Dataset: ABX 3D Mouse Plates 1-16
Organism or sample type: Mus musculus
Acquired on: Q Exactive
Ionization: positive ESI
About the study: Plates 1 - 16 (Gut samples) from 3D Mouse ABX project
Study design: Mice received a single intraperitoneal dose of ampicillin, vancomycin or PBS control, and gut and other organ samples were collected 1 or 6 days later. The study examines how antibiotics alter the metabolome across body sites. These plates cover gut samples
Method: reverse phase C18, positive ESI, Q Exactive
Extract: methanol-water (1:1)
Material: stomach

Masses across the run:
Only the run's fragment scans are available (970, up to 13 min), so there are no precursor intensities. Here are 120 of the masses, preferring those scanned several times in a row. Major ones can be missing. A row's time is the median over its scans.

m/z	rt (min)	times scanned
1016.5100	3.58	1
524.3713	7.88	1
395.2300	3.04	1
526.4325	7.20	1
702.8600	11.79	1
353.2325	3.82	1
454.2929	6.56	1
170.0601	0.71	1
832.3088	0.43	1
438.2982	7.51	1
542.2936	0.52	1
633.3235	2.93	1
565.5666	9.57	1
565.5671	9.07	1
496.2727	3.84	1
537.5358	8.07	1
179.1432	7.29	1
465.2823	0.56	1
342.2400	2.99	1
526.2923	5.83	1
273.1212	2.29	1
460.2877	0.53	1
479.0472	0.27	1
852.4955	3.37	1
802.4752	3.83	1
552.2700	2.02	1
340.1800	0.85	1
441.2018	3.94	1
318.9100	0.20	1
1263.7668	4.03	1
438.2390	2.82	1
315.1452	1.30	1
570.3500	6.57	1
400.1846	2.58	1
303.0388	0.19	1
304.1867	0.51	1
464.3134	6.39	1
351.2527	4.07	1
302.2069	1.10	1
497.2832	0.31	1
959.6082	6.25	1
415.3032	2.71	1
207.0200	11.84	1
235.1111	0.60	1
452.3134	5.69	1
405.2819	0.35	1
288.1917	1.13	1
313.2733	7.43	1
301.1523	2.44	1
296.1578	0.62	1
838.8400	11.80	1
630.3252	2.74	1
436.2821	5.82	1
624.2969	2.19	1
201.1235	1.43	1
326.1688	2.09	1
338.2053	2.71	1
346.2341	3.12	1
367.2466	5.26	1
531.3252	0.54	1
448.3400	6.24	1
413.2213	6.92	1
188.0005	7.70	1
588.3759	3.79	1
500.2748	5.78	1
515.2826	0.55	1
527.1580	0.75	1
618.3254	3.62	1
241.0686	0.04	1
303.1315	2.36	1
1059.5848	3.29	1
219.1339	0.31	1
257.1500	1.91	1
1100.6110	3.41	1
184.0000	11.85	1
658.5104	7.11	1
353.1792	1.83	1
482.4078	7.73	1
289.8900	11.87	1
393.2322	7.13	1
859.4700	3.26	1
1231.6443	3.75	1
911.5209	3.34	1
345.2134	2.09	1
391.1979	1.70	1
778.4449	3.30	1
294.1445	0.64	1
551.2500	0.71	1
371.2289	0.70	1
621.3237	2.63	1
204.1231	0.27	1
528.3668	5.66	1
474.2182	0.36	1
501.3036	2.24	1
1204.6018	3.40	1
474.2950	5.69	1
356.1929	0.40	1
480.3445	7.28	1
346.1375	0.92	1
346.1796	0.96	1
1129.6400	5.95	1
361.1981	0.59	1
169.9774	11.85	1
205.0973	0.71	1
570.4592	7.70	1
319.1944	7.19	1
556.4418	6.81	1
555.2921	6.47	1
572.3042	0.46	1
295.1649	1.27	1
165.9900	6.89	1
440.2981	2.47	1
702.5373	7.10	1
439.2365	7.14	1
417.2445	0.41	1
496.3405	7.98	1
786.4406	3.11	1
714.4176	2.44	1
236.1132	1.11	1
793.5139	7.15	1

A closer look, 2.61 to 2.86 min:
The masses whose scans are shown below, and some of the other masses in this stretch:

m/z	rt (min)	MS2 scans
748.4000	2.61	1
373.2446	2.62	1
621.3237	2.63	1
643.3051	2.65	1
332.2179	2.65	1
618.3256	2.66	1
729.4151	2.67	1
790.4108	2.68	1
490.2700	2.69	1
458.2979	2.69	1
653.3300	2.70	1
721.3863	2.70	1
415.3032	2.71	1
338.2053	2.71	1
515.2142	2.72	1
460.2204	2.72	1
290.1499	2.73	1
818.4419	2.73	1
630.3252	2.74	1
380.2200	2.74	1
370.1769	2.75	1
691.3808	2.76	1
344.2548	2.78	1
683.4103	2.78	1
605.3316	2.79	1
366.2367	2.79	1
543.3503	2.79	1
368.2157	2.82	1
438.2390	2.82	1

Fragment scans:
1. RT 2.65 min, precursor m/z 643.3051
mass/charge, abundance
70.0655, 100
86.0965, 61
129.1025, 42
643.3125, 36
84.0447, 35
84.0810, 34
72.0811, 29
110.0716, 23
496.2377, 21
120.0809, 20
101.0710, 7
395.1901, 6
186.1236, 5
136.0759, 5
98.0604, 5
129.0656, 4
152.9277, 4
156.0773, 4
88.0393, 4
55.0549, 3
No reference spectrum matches. Formula: undetermined. Low-mass fragments fit 136.0759 C8H10NO+, 129.1025 C6H13N2O+, 120.0809 C8H10N+, 110.0716 C5H8N3+, 101.0710 C4H9N2O+, 86.0965 C5H12N+, 84.0810 C5H10N+, 84.0447 C4H6NO+, 72.0811 C4H10N+, 70.0655 C4H8N+.

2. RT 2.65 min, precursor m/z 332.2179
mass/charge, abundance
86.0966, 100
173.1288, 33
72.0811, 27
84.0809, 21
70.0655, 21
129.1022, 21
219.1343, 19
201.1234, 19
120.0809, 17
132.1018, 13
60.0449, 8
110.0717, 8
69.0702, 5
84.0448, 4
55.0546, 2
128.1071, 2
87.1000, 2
C15H30N3O5+; most likely C15H29N3O5 as [M+H]+. No structure assigned.
Peak formulas, by exact mass: 219.1343 = C9H19N2O4+ (loss of C6H11NO); 201.1234 = C9H17N2O3+ (loss of C6H13NO2); 173.1288 = C8H17N2O2+ (loss of C7H13NO3); 132.1018 = C6H14NO2+; 129.1022 = C6H13N2O+; 120.0809 = C8H10N+; 110.0717 = C5H8N3+; 86.0966 = C5H12N+; 84.0809 = C5H10N+; 84.0448 = C4H6NO+; 72.0811 = C4H10N+; 70.0655 = C4H8N+; 69.0702 = C5H9+; 60.0449 = C2H6NO+
Ranked candidates for C15H29N3O5 [M+H]+: Ile-Ser-Ile, CCC(C)C(N)C(=O)NC(CO)C(=O)NC(C(=O)O)C(C)CC, p=0.11; Leu-Ser-Leu, CC(C)CC(N)C(=O)NC(CO)C(=O)NC(CC(C)C)C(=O)O, p=0.06; Ile-Ser-Leu, CCC(C)C(N)C(=O)NC(CO)C(=O)NC(CC(C)C)C(=O)O, p=0.04; Leu-Ser-Ile, CCC(C)C(NC(=O)C(CO)NC(=O)C(N)CC(C)C)C(=O)O, p=0.04; not listed, p=0.75

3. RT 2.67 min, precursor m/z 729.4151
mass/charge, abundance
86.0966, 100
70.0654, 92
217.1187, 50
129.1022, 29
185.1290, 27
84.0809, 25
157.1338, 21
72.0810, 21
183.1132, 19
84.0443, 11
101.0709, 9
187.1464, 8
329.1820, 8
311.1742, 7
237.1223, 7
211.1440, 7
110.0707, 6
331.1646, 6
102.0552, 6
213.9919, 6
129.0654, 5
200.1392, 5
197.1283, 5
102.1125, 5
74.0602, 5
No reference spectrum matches. Formula: undetermined. Low-mass fragments fit 157.1338 C8H17N2O+, 129.1022 C6H13N2O+, 129.0654 C5H9N2O2+, 110.0707 C5H8N3+, 102.0552 C4H8NO2+, 101.0709 C4H9N2O+, 86.0966 C5H12N+, 84.0809 C5H10N+, 84.0443 C4H6NO+, 72.0810 C4H10N+, 70.0654 C4H8N+.

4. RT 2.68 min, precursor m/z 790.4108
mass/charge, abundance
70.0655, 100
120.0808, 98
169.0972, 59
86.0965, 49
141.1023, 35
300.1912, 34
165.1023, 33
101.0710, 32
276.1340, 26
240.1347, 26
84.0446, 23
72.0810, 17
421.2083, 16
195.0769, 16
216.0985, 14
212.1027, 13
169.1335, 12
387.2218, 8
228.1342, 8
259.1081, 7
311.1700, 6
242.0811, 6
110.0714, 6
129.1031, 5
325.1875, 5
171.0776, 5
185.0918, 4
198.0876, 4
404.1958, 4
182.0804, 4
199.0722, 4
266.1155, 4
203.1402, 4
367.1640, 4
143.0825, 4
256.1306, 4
Tentative composition C36H56N9O11+.
Peak formulas, by exact mass: 311.1700 = C13H27O8+; 300.1912 = C14H26N3O4+; 276.1340 = C14H18N3O3+; 259.1081 = C14H15N2O3+; 242.0811 = C14H12NO3+; 240.1347 = C11H18N3O3+; 228.1342 = C10H18N3O3+; 212.1027 = C9H14N3O3+; 198.0876 = C8H12N3O3+; 195.0769 = C9H11N2O3+; 185.0918 = C8H13N2O3+; 171.0776 = C7H11N2O3+; 169.1335 = C9H17N2O+; 169.0972 = C8H13N2O2+; 165.1023 = C9H13N2O+; 141.1023 = C7H13N2O+; 129.1031 = C6H13N2O+; 120.0808 = C8H10N+; 110.0714 = C5H8N3+; 101.0710 = C4H9N2O+; 86.0965 = C5H12N+; 84.0446 = C4H6NO+; 72.0810 = C4H10N+; 70.0655 = C4H8N+
Ranked candidates for C36H55N9O11 [M+H]+: CC(C)CC(NC(=O)C(C)NC(=O)C1CCCN1C(=O)C(CO)NC(=O)C(CCC(N)=O)NC(=O)C(CCC(N)=O)NC(=O)C(N)Cc1ccccc1)C(=O)O (in silico), p=0.11; not listed, p=0.89

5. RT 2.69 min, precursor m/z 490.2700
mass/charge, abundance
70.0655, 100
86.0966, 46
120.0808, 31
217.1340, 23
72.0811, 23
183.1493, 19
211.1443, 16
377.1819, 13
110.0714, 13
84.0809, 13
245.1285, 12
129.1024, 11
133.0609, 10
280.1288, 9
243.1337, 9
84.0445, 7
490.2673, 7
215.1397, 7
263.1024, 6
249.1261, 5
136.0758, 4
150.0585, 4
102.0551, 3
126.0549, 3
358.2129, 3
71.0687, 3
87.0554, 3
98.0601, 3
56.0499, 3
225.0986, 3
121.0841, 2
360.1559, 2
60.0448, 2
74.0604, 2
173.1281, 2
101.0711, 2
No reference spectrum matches. Candidate ion formulas, none certain: C29H36N3O4+, score 0.34. Low-mass fragments fit 129.1024 C6H13N2O+, 120.0808 C8H10N+, 110.0714 C5H8N3+, 86.0966 C5H12N+, 84.0809 C5H10N+, 84.0445 C4H6NO+, 72.0811 C4H10N+, 70.0655 C4H8N+.

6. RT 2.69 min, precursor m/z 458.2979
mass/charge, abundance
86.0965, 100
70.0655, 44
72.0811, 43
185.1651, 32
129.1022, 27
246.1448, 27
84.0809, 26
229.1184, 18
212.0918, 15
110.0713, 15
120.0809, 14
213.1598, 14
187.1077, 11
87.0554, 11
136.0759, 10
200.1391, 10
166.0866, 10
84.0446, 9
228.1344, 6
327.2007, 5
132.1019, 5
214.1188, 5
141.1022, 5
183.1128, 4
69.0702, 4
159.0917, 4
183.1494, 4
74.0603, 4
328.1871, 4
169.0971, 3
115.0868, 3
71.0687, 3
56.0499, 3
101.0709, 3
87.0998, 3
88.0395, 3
C21H40N5O6+; most likely C21H39N5O6 as [M+H]+. No structure assigned.
Peak formulas, by exact mass: 246.1448 = C10H20N3O4+; 229.1184 = C10H17N2O4+; 228.1344 = C10H18N3O3+; 214.1188 = C9H16N3O3+; 213.1598 = C11H21N2O2+; 212.0918 = C10H14NO4+; 200.1391 = C9H18N3O2+; 187.1077 = C8H15N2O3+; 185.1651 = C10H21N2O+; 183.1128 = C9H15N2O2+; 166.0866 = C9H12NO2+; 159.0917 = C10H11N2+; 141.1022 = C7H13N2O+; 136.0759 = C8H10NO+; 132.1019 = C6H14NO2+; 129.1022 = C6H13N2O+; 120.0809 = C8H10N+; 110.0713 = C5H8N3+; 87.0554 = C3H7N2O+; 86.0965 = C5H12N+; 84.0809 = C5H10N+; 84.0446 = C4H6NO+; 72.0811 = C4H10N+; 70.0655 = C4H8N+; 69.0702 = C5H9+

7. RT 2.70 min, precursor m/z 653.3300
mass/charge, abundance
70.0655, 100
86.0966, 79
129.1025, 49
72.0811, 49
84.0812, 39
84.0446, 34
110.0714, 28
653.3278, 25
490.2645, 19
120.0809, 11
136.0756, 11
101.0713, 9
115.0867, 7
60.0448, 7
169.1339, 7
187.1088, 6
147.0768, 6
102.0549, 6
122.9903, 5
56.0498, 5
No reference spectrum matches. Formula: undetermined. Low-mass fragments fit 169.1339 C9H17N2O+, 147.0768 C5H11N2O3+, 129.1025 C6H13N2O+, 120.0809 C8H10N+, 115.0867 C5H11N2O+, 110.0714 C5H8N3+, 102.0549 C4H8NO2+, 101.0713 C4H9N2O+, 86.0966 C5H12N+, 84.0812 C5H10N+, 84.0446 C4H6NO+, 72.0811 C4H10N+, 70.0655 C4H8N+, 60.0448 C2H6NO+.

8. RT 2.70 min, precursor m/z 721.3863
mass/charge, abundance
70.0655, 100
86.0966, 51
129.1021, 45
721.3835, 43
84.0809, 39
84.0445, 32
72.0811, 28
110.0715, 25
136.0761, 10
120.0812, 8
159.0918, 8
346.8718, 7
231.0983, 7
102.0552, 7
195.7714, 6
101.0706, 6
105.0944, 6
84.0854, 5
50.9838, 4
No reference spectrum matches. Candidate ion formulas, none certain: C32H57N4O14+, score 0.17. Low-mass fragments fit 159.0918 C10H11N2+, 136.0761 C8H10NO+, 120.0812 C8H10N+, 110.0715 C5H8N3+, 102.0552 C4H8NO2+, 101.0706 C4H9N2O+, 86.0966 C5H12N+, 84.0809 C5H10N+, 84.0445 C4H6NO+, 72.0811 C4H10N+, 70.0655 C4H8N+.

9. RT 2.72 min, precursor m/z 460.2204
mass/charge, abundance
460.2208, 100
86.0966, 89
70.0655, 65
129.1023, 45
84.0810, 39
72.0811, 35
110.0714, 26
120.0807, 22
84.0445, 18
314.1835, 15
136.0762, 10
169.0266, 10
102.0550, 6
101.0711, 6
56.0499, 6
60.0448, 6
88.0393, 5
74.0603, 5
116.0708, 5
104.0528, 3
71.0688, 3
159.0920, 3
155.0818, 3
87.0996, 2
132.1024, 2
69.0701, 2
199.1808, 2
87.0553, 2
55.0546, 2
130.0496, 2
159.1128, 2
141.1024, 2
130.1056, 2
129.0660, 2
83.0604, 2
C25H31N3NaO4+; most likely C25H31N3O4 as [M+Na]+. No structure assigned.
Peak formulas, by exact mass: 460.2208 = C25H31N3NaO4+ precursor; 314.1835 = C16H25N3NaO2+ (loss of C9H6O2); 169.0266 = C9H6NaO2+; 136.0762 = C8H10NO+; 129.1023 = C6H13N2O+; 120.0807 = C8H10N+; 116.0708 = C5H10NO2+; 110.0714 = C5H8N3+; 102.0550 = C4H8NO2+; 101.0711 = C4H9N2O+; 88.0393 = C3H6NO2+; 86.0966 = C5H12N+; 84.0810 = C5H10N+; 84.0445 = C4H6NO+; 74.0603 = C3H8NO+; 72.0811 = C4H10N+; 70.0655 = C4H8N+; 60.0448 = C2H6NO+; 56.0499 = C3H6N+
Ranked candidates for C25H31N3O4 [M+Na]+: Dicoumaroyl Spermidine, O=C(C=Cc1ccc(O)cc1)NCCCCNCCCNC(=O)C=Cc1ccc(O)cc1, p=0.14; O=C1CC(c2ccc(O)cc2)NCCCN(C(=O)C=Cc2ccc(O)cc2)CCCCN1, p=0.13; Lunarine, O=C1CCC23C=CC(=O)NCCCCNCCCNC(=O)C=Cc4ccc(c2c4)OC3C1, p=0.08; not listed, p=0.65

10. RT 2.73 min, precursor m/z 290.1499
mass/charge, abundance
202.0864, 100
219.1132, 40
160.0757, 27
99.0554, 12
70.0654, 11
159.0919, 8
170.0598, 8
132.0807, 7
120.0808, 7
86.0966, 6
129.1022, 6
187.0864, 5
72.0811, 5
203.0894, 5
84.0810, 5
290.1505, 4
Likely COC(=O)C(Cc1c[nH]c2ccccc12)NC(=O)C(C)N or a close isomer (C15H19N3O3, [M+H]+).
Peak formulas, by exact mass: 290.1505 = C15H20N3O3+ precursor; 219.1132 = C12H15N2O2+ (loss of C3H5NO); 202.0864 = C12H12NO2+ (loss of C3H8N2O); 187.0864 = C11H11N2O+ (loss of C4H9NO2); 170.0598 = C11H8NO+ (loss of C4H12N2O2); 160.0757 = C10H10NO+ (loss of C5H10N2O2); 159.0919 = C10H11N2+ (loss of C5H9NO3); 132.0807 = C9H10N+ (loss of C6H10N2O3); 129.1022 = C6H13N2O+ (loss of C9H7NO2); 120.0808 = C8H10N+ (loss of C7H10N2O3); 99.0554 = C4H7N2O+ (loss of C11H13NO2); 86.0966 = C5H12N+; 84.0810 = C5H10N+; 72.0811 = C4H10N+; 70.0654 = C4H8N+

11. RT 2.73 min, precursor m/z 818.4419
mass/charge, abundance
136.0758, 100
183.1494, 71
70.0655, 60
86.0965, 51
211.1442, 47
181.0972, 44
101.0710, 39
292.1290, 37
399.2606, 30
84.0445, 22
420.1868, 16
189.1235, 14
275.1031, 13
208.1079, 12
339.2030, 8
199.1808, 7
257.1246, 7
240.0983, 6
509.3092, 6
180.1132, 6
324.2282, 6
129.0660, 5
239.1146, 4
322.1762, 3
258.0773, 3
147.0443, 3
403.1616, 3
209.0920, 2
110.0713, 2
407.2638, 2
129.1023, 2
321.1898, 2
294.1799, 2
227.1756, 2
Tentative composition C38H60N9O11+.
Peak formulas, by exact mass: 324.2282 = C17H30N3O3+; 292.1290 = C14H18N3O4+; 257.1246 = C10H17N4O4+; 240.0983 = C10H14N3O4+; 239.1146 = C10H15N4O3+; 211.1442 = C11H19N2O2+; 208.1079 = C10H14N3O2+; 199.1808 = C11H23N2O+; 189.1235 = C8H17N2O3+; 183.1494 = C10H19N2O+; 181.0972 = C9H13N2O2+; 180.1132 = C9H14N3O+; 136.0758 = C8H10NO+; 129.0660 = C5H9N2O2+; 101.0710 = C4H9N2O+; 86.0965 = C5H12N+; 84.0445 = C4H6NO+; 70.0655 = C4H8N+

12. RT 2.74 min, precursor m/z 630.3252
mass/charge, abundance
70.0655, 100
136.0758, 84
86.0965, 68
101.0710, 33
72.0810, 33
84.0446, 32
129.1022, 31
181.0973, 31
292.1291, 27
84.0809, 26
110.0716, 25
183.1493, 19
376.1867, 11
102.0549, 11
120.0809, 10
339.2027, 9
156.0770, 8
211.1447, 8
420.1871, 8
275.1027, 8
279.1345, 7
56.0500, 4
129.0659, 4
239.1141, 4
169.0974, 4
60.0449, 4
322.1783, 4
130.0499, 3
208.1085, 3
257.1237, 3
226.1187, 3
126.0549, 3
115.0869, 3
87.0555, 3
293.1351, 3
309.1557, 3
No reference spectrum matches. Formula: undetermined. Low-mass fragments fit 156.0770 C6H10N3O2+, 136.0758 C8H10NO+, 129.1022 C6H13N2O+, 120.0809 C8H10N+, 110.0716 C5H8N3+, 102.0549 C4H8NO2+, 101.0710 C4H9N2O+, 86.0965 C5H12N+, 84.0809 C5H10N+, 84.0446 C4H6NO+, 72.0810 C4H10N+, 70.0655 C4H8N+.

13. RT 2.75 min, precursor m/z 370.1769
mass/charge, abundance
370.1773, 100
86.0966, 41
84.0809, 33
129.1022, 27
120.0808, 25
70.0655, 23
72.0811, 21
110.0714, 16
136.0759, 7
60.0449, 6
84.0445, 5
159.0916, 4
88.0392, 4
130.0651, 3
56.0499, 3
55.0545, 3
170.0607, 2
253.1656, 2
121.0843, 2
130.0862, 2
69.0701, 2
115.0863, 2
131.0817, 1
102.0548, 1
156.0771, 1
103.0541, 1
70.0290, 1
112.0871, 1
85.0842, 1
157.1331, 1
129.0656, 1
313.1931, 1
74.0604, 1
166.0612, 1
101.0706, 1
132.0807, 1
Tentative composition C20H24N3O4+. Another ion of the same compound would help confirm this.
Peak formulas, by exact mass: 370.1773 = C20H24N3O4+ precursor; 170.0607 = C11H8NO+; 159.0916 = C10H11N2+; 136.0759 = C8H10NO+; 130.0651 = C9H8N+; 129.1022 = C6H13N2O+; 120.0808 = C8H10N+; 110.0714 = C5H8N3+; 88.0392 = C3H6NO2+; 86.0966 = C5H12N+; 84.0809 = C5H10N+; 84.0445 = C4H6NO+; 72.0811 = C4H10N+; 70.0655 = C4H8N+; 60.0449 = C2H6NO+; 56.0499 = C3H6N+; 55.0545 = C4H7+

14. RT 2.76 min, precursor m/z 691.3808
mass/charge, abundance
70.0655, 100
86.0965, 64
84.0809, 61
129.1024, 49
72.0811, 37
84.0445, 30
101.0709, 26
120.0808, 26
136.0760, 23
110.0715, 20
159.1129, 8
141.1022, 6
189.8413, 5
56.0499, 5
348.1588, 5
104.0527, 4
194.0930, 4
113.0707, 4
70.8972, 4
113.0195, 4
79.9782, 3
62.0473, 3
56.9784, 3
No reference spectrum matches. Formula: undetermined. Low-mass fragments fit 159.1129 C7H15N2O2+, 141.1022 C7H13N2O+, 136.0760 C8H10NO+, 129.1024 C6H13N2O+, 120.0808 C8H10N+, 110.0715 C5H8N3+, 101.0709 C4H9N2O+, 86.0965 C5H12N+, 84.0809 C5H10N+, 84.0445 C4H6NO+, 72.0811 C4H10N+, 70.0655 C4H8N+, 56.0499 C3H6N+.

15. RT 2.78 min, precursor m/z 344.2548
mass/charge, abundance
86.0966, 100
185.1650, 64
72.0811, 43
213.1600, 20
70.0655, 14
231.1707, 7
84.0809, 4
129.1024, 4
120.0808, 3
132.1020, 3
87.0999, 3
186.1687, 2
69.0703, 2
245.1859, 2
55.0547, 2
C17H34N3O4+; most likely C17H33N3O4 as [M+H]+. No structure assigned.
Peak formulas, by exact mass: 231.1707 = C11H23N2O3+ (loss of C6H11NO); 213.1600 = C11H21N2O2+ (loss of C6H13NO2); 185.1650 = C10H21N2O+ (loss of C7H13NO3); 86.0966 = C5H12N+; 72.0811 = C4H10N+; 70.0655 = C4H8N+
Ranked candidates for C17H33N3O4 [M+H]+: Val-Ile-Ile, CCC(C)C(NC(=O)C(NC(=O)C(N)C(C)C)C(C)CC)C(=O)O, p=0.06; Val-Ile-Leu, CCC(C)C(NC(=O)C(N)C(C)C)C(=O)NC(CC(C)C)C(=O)O, p=0.04; Val-Leu-Ile, CCC(C)C(NC(=O)C(CC(C)C)NC(=O)C(N)C(C)C)C(=O)O, p=0.03; not listed, p=0.87

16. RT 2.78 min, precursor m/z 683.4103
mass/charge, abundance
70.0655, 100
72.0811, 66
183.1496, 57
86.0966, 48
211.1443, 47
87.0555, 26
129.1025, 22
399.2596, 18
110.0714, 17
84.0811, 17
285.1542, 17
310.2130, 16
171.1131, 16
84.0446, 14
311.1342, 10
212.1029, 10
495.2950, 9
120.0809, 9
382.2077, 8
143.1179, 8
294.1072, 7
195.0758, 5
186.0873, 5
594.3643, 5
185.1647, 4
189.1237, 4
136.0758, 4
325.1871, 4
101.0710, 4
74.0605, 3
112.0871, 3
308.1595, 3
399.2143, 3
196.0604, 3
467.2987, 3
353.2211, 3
Tentative composition C31H55N8O9+.
Peak formulas, by exact mass: 310.2130 = C16H28N3O3+; 285.1542 = C11H25O8+; 212.1029 = C9H14N3O3+; 211.1443 = C11H19N2O2+; 195.0758 = C9H11N2O3+; 189.1237 = C8H17N2O3+; 186.0873 = C7H12N3O3+; 185.1647 = C10H21N2O+; 183.1496 = C10H19N2O+; 171.1131 = C8H15N2O2+; 143.1179 = C7H15N2O+; 136.0758 = C8H10NO+; 129.1025 = C6H13N2O+; 120.0809 = C8H10N+; 110.0714 = C5H8N3+; 87.0555 = C3H7N2O+; 86.0966 = C5H12N+; 84.0811 = C5H10N+; 84.0446 = C4H6NO+; 72.0811 = C4H10N+; 70.0655 = C4H8N+

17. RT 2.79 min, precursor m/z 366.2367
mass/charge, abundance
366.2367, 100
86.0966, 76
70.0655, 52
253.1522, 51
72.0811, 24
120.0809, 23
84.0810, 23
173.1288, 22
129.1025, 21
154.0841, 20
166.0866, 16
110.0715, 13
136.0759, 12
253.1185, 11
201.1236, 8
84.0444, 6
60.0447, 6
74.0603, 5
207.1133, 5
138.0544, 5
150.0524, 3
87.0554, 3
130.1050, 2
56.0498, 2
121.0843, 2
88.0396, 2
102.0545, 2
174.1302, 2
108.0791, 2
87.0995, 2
Appears at about the same time as scan 15, and the two masses fit one molecule, C17H33N3O4, as [M+H]+ there and [M+Na]+ here. The ion is then C17H33N3NaO4+.
Peak formulas, by exact mass: 366.2367 = C17H33N3NaO4+ precursor; 253.1522 = C11H22N2NaO3+ (loss of C6H11NO); 201.1236 = C9H17N2O3+ (loss of C8H16NNaO); 173.1288 = C8H17N2O2+ (loss of C9H16NNaO2); 166.0866 = C9H12NO2+; 154.0841 = C6H13NNaO2+; 138.0544 = C7H8NO2+; 136.0759 = C8H10NO+; 129.1025 = C6H13N2O+; 120.0809 = C8H10N+; 110.0715 = C5H8N3+; 86.0966 = C5H12N+; 84.0810 = C5H10N+; 84.0444 = C4H6NO+; 74.0603 = C3H8NO+; 72.0811 = C4H10N+; 70.0655 = C4H8N+; 60.0447 = C2H6NO+

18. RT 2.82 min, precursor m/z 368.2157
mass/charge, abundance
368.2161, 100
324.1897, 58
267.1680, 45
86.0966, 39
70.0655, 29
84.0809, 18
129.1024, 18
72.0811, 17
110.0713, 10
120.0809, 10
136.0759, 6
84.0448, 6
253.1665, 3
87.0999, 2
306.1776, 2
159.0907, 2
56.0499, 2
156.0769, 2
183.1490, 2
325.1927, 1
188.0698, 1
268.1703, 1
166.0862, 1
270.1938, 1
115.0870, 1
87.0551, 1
C16H31N3NaO5+; most likely C16H31N3O5 as [M+Na]+. No structure assigned.
Peak formulas, by exact mass: 368.2161 = C16H31N3NaO5+ precursor; 324.1897 = C14H27N3NaO4+ (loss of C2H4O); 267.1680 = C12H24N2NaO3+ (loss of C4H7NO2); 136.0759 = C8H10NO+; 129.1024 = C6H13N2O+; 120.0809 = C8H10N+; 110.0713 = C5H8N3+; 86.0966 = C5H12N+; 84.0809 = C5H10N+; 84.0448 = C4H6NO+; 72.0811 = C4H10N+; 70.0655 = C4H8N+

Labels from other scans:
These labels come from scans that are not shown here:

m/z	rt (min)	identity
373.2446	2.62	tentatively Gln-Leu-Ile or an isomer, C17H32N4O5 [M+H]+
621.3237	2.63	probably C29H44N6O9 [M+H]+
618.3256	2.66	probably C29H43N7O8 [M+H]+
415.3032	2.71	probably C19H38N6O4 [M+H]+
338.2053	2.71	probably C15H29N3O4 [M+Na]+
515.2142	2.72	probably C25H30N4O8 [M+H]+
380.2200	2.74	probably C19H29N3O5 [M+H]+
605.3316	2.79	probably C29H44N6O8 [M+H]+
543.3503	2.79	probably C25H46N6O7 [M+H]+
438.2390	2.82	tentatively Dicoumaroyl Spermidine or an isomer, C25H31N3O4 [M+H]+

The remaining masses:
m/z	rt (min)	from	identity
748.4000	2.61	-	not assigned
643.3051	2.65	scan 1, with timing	probably [M+Na]+ of the molecule that gives 621.3237 (C29H44N6O9)
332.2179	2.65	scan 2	probably C15H29N3O5 [M+H]+
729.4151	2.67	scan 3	not assigned
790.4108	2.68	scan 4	tentatively C36H56N9O11+
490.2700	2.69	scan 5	not assigned
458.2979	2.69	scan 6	probably C21H39N5O6 [M+H]+
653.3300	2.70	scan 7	not assigned
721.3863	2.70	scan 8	not assigned
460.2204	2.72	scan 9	probably C25H31N3O4 [M+Na]+
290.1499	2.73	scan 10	likely COC(=O)C(Cc1c[nH]c2ccccc12)NC(=O)C(C)N or an isomer, C15H19N3O3 [M+H]+
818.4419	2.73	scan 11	tentatively C38H60N9O11+
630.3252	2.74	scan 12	not assigned
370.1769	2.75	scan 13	tentatively C20H24N3O4+
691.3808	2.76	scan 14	not assigned
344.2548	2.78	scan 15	probably C17H33N3O4 [M+H]+
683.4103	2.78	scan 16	tentatively C31H55N8O9+
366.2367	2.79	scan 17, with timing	probably [M+Na]+ of the molecule that gives 344.2548 (C17H33N3O4)
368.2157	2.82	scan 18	probably C16H31N3O5 [M+Na]+

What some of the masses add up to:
- At 2.63 min, 2 masses probably come from one molecule, C29H44N6O9: 621.3237 [M+H]+ and 643.3051 [M+Na]+.
- At 2.78 min, 2 masses probably come from one molecule, C17H33N3O4: 344.2548 [M+H]+ and 366.2367 [M+Na]+.